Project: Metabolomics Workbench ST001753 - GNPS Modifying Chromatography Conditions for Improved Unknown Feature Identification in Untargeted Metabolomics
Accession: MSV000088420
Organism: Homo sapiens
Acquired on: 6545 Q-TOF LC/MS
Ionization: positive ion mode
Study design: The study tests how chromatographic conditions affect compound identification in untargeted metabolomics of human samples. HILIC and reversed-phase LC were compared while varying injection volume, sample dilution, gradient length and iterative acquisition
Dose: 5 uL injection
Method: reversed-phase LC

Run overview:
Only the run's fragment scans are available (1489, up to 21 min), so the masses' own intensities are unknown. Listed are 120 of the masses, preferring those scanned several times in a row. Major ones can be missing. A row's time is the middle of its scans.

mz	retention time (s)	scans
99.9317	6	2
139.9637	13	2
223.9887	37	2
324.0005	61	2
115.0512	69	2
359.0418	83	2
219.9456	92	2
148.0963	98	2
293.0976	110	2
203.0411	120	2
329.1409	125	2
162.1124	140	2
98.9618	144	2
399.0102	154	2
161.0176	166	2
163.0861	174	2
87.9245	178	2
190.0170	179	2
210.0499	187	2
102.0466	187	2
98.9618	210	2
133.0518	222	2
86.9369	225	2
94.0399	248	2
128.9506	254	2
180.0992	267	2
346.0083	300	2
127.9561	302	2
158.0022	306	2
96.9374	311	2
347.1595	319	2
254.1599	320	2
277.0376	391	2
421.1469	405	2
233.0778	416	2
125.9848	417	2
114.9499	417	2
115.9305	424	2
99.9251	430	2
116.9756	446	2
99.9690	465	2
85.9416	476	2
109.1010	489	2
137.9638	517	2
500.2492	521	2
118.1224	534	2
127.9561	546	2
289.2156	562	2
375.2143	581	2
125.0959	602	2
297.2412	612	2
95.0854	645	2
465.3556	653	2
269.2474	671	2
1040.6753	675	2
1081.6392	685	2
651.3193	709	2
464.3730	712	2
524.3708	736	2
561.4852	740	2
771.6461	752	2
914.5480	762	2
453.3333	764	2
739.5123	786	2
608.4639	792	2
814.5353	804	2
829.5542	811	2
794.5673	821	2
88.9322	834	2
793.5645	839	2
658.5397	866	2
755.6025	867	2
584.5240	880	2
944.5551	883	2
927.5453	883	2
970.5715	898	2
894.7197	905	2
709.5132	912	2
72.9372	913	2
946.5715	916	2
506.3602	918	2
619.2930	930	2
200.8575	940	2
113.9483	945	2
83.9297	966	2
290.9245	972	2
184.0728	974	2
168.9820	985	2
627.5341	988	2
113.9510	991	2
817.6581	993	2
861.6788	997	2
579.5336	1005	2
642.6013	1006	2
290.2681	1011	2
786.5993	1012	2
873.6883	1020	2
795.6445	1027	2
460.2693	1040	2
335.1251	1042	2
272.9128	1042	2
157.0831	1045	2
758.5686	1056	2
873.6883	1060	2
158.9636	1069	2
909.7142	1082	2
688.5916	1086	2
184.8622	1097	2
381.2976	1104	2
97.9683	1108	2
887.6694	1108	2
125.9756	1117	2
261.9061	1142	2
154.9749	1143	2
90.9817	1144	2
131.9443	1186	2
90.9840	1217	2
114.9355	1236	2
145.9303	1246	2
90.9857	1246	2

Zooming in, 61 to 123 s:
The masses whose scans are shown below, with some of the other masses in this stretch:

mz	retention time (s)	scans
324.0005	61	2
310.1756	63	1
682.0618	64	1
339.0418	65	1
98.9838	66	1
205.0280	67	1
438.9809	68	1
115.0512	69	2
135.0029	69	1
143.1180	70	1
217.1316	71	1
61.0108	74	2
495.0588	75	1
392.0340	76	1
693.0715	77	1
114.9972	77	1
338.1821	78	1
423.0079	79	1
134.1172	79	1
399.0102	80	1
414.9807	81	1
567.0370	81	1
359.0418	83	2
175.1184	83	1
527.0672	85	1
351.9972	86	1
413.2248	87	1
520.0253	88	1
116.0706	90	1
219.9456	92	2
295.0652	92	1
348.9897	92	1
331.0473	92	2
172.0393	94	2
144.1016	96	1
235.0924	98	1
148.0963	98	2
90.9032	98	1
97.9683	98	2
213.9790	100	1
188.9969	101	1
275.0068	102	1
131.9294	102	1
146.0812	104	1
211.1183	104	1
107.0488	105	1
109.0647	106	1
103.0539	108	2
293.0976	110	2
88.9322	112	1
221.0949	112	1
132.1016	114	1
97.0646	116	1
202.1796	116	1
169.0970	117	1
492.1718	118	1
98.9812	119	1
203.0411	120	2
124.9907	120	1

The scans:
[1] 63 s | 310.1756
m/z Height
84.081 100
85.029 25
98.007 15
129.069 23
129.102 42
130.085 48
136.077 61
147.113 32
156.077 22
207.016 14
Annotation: C15H24N3O4+; most likely C15H23N3O4 as [M+H]+. No structure assigned. Likely class: Carboxylic acids and derivatives.
Structure candidates for C15H23N3O4 [M+H]+, most likely first: tyrosyllysine, NCCCCC(NC(=O)C(N)Cc1ccc(O)cc1)C(=O)O 0.45; H-Lys-Tyr-OH, NCCCCC(N)C(=O)NC(Cc1ccc(O)cc1)C(=O)O 0.12; not listed 0.43
Annotated peaks: 84.081: C5H10N+; 85.029: C4H5O2+; 129.069: C10H9+; 129.102: C6H13N2O+; 130.085: C6H12NO2+; 136.077: C8H10NO+; 147.113: C6H15N2O2+; 156.077: C6H10N3O2+

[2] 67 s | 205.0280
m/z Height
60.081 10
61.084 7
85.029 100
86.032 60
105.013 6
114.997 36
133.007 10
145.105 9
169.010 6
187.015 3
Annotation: Low-mass fragments fit 85.029 C4H5O2+. Possible markers: 85.029 (the acylcarnitine marker).

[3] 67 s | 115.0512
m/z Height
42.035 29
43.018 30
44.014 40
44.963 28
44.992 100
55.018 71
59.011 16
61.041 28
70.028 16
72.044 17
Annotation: Neutral losses: HNCO to 72.044. Low-mass fragments fit 72.044 C3H6NO+, 70.028 C3H4NO+, 55.018 C3H3O+, 43.018 C2H3O+, 42.035 C2H4N+.

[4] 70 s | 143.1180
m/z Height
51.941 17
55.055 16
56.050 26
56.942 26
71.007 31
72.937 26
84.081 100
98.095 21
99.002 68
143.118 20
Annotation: Ion formula C7H15N2O+; adduct and structure open. Much of the strong signal is not assigned to this ion.

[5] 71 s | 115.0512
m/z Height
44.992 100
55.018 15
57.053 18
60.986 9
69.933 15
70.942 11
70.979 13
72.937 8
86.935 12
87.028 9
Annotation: Low-mass fragments fit 55.018 C3H3O+.

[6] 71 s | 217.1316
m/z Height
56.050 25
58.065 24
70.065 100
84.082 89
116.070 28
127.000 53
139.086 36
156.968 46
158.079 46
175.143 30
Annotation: Low-mass fragments fit 84.082 C5H10N+, 70.065 C4H8N+, 58.065 C3H8N+, 56.050 C3H6N+. Possible markers: 84.082 (lysine or pipecolate immonium), 70.065 (proline immonium).

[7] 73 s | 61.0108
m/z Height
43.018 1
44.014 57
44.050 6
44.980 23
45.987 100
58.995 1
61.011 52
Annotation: Tentative composition C2H5S+. Possibly formed in the source.
Annotated peaks: 44.980: CHS+ loss of CH4; 61.011: precursor

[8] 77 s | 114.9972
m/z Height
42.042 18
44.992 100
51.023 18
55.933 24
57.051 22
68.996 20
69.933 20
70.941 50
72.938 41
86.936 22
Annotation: No annotation.

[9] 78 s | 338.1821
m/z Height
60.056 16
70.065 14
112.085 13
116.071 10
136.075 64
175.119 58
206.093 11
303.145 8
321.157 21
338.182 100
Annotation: [M+H]+ of C15H23N5O4; probably Kyotorphin, N=C(N)NCCCC(NC(=O)C(N)Cc1ccc(O)cc1)C(=O)O or a near isomer. Likely class: Carboxylic acids and derivatives.
Annotated peaks: 70.065: C4H8N+; 116.071: C5H10NO2+; 136.075: C8H10NO+; 175.119: C6H15N4O2+; 206.093: C10H12N3O2+; 303.145: C15H19N4O3+ loss of H2O + NH3; 321.157: C15H21N4O4+ loss of NH3; 338.182: precursor

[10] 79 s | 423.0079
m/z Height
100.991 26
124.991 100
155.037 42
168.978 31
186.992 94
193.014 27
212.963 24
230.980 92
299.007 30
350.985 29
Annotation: Reads as metal adduct ion.

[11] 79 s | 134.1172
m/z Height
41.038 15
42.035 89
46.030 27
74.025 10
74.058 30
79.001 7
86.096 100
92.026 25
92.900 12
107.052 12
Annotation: C6H16NO2+; most likely C6H15NO2 as [M+H]+. No structure assigned.
Annotated peaks: 41.038: C3H5+; 42.035: C2H4N+; 86.096: C5H12N+ loss of CH4O2

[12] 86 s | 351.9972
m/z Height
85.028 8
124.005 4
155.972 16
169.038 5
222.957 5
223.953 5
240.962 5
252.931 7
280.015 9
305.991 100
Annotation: Neutral losses: CH2O2 to 305.991. Low-mass fragments fit 85.028 C4H5O2+.

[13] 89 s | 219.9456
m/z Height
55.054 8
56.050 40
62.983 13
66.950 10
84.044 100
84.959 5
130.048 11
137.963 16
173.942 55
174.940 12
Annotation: Unknown.

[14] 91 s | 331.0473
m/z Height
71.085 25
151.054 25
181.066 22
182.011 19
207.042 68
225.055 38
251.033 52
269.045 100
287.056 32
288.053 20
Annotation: Neutral losses: CO2 to 287.056. Low-mass fragments fit 71.085 C5H11+. Candidate ion formulas, none certain: C12H10F3N4O2S+, score 0.10.

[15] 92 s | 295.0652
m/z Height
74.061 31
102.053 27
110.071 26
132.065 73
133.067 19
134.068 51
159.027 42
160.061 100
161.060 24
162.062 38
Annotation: Low-mass fragments fit 132.065 C5H10NO3+, 74.061 C3H8NO+.

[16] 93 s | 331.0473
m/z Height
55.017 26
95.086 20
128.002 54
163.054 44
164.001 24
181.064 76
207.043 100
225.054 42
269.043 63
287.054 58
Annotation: Low-mass fragments fit 95.086 C7H11+, 55.017 C3H3O+.

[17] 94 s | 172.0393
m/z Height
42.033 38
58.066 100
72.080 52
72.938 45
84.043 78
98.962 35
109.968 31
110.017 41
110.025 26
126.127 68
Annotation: Low-mass fragments fit 58.066 C3H8N+.

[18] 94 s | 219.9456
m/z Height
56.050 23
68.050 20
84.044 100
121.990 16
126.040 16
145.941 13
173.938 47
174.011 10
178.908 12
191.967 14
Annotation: No confident match or formula.

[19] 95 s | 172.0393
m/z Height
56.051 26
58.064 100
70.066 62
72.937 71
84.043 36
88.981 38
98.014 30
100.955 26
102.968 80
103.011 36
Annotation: Not annotated.

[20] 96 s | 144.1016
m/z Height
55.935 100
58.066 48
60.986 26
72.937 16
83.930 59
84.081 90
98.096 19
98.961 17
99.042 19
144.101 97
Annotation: Ion formula C7H14NO2+; adduct and structure open. Much of the strong signal is not assigned to this ion.

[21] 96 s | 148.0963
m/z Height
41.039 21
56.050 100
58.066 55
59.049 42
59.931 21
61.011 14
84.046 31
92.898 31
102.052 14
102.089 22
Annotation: Ion formula C6H14NO3+; adduct and structure open. This scan alone may not settle the call.
Annotated peaks: 41.039: C3H5+; 56.050: C3H6N+ loss of C3H8O3; 58.066: C3H8N+ loss of C3H6O3; 59.049: C3H7O+ loss of C3H7NO2

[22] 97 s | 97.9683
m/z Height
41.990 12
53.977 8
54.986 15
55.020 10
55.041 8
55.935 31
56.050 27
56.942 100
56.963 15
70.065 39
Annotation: Reads as inorganic or metal-containing ion.

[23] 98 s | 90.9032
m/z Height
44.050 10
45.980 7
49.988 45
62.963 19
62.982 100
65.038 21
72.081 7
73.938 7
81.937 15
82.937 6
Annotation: Reads as inorganic or metal-containing ion.

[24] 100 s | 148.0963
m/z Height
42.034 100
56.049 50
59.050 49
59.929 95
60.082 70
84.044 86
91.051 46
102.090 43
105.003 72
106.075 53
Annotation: Ion formula C6H14NO3+; adduct and structure open.

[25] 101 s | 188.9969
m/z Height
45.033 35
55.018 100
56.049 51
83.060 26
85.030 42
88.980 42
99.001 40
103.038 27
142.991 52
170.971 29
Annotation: Neutral losses: CH2O2 to 142.991. Low-mass fragments fit 85.030 C4H5O2+, 55.018 C3H3O+.

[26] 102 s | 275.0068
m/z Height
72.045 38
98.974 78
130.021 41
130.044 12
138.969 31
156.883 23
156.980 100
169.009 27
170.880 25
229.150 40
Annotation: Neutral losses: C6H8O6 to 98.974. Low-mass fragments fit 72.045 C3H6NO+.

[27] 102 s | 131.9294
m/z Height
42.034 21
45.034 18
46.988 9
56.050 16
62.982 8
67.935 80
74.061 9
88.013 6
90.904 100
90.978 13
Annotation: Reads as inorganic or metal-containing ion.

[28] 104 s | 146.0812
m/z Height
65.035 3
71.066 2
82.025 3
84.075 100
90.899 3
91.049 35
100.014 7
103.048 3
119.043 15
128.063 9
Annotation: Tentative composition C6H12NO3+. Much of the strong signal is not assigned to this ion.

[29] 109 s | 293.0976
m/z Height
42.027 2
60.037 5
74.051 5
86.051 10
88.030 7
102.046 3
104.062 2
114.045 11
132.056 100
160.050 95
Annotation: [M+H]+ of C10H16N2O8: EDTA, O=C(O)CN(CCN(CC(=O)O)CC(=O)O)CC(=O)O.

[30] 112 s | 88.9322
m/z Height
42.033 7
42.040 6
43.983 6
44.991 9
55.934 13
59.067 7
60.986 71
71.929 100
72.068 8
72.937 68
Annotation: Reads as inorganic or metal-containing ion.

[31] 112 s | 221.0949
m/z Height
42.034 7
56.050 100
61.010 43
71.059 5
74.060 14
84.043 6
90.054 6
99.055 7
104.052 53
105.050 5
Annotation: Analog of Met-Leu (CSCCC(N)C(=O)NC(CC(C)C)C(=O)O); mass difference -42.0470, -C3H6. That gives C8H16N2O3S ([M+H]+). The link is tentative.
Annotated peaks: 56.050: C3H6N+; 61.010: C2H5S+; 74.060: C3H8NO+; 90.054: C3H8NO2+; 99.055: C4H7N2O+; 104.052: C4H10NS+

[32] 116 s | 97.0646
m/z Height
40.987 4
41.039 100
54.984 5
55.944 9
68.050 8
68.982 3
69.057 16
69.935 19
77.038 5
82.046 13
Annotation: C6H9O+; most likely C6H8O as [M+H]+. No structure assigned.
Structure candidates for C6H8O [M+H]+, most likely first: 2-Ethylfuran, CCc1ccco1 0.25; 2-cyclohexen-1-one, O=C1C=CCCC1 0.03; not listed 0.72
Annotated peaks: 41.039: C3H5+ loss of C3H4O

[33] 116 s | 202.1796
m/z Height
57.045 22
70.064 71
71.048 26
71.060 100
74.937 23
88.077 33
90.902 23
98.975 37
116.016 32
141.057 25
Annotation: Tentative composition C11H24NO2+. Much of the strong signal is not assigned to this ion.

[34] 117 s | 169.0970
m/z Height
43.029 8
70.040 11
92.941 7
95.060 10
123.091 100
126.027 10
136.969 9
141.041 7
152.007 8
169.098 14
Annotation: C8H13N2O2+; most likely C8H12N2O2 as [M+H]+. No structure assigned.
Annotated peaks: 95.060: C5H7N2+ loss of C3H6O2; 123.091: C7H11N2+ loss of CH2O2; 169.098: precursor

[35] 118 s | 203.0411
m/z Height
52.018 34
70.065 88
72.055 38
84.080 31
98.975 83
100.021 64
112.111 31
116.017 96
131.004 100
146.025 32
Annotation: Low-mass fragments fit 72.055 C2H6N3+, 52.018 C3H2N+.

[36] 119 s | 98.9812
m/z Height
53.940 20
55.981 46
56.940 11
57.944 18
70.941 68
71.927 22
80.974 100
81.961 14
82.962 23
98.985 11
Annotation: Reads as inorganic or metal-containing ion.

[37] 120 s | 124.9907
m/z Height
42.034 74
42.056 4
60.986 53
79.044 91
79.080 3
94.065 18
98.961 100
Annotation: No confident match or formula.

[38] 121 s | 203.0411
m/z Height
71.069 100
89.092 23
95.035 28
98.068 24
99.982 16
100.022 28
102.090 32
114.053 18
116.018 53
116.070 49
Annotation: Unassigned.

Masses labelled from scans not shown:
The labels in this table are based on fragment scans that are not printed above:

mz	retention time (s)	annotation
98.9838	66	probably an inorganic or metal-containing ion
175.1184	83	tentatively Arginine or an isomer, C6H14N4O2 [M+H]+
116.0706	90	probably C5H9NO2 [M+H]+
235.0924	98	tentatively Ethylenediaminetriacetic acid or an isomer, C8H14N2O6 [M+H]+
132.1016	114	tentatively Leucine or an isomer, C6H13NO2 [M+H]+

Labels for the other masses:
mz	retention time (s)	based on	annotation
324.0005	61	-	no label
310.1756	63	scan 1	probably C15H23N3O4 [M+H]+
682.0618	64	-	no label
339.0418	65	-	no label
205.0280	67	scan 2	no label
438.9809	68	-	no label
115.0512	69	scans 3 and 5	no label
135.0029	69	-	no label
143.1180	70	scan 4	probably C7H15N2O+ (the spectrum may be mixed)
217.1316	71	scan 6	no label
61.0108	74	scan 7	tentatively C2H5S+
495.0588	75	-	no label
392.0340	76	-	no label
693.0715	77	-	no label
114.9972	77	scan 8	no label
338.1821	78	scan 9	likely Kyotorphin or an isomer, C15H23N5O4 [M+H]+
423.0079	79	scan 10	probably a metal adduct ion
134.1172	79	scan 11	probably C6H15NO2 [M+H]+
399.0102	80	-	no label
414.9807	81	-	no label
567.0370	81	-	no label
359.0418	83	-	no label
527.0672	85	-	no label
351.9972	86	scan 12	no label
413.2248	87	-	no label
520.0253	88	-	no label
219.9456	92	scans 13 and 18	no label
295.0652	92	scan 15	no label
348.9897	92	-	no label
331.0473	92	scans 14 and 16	no label
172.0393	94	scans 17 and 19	no label
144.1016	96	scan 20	probably C7H14NO2+ (the spectrum may be mixed)
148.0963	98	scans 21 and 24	probably C6H14NO3+
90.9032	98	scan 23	probably an inorganic or metal-containing ion
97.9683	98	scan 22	probably an inorganic or metal-containing ion
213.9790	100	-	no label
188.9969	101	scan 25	no label
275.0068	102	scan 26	no label
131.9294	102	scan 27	probably an inorganic or metal-containing ion
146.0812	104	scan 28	tentatively C6H12NO3+ (the spectrum may be mixed)
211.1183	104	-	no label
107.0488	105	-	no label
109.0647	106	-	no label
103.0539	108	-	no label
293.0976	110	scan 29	likely EDTA, C10H16N2O8 [M+H]+, usually a lab contaminant
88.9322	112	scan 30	probably an inorganic or metal-containing ion
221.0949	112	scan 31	probably C8H16N2O3S [M+H]+
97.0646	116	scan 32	probably C6H8O [M+H]+
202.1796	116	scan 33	tentatively C11H24NO2+ (the spectrum may be mixed)
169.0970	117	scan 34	probably C8H12N2O2 [M+H]+
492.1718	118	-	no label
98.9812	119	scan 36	probably an inorganic or metal-containing ion
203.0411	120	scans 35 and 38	no label
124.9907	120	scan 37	no label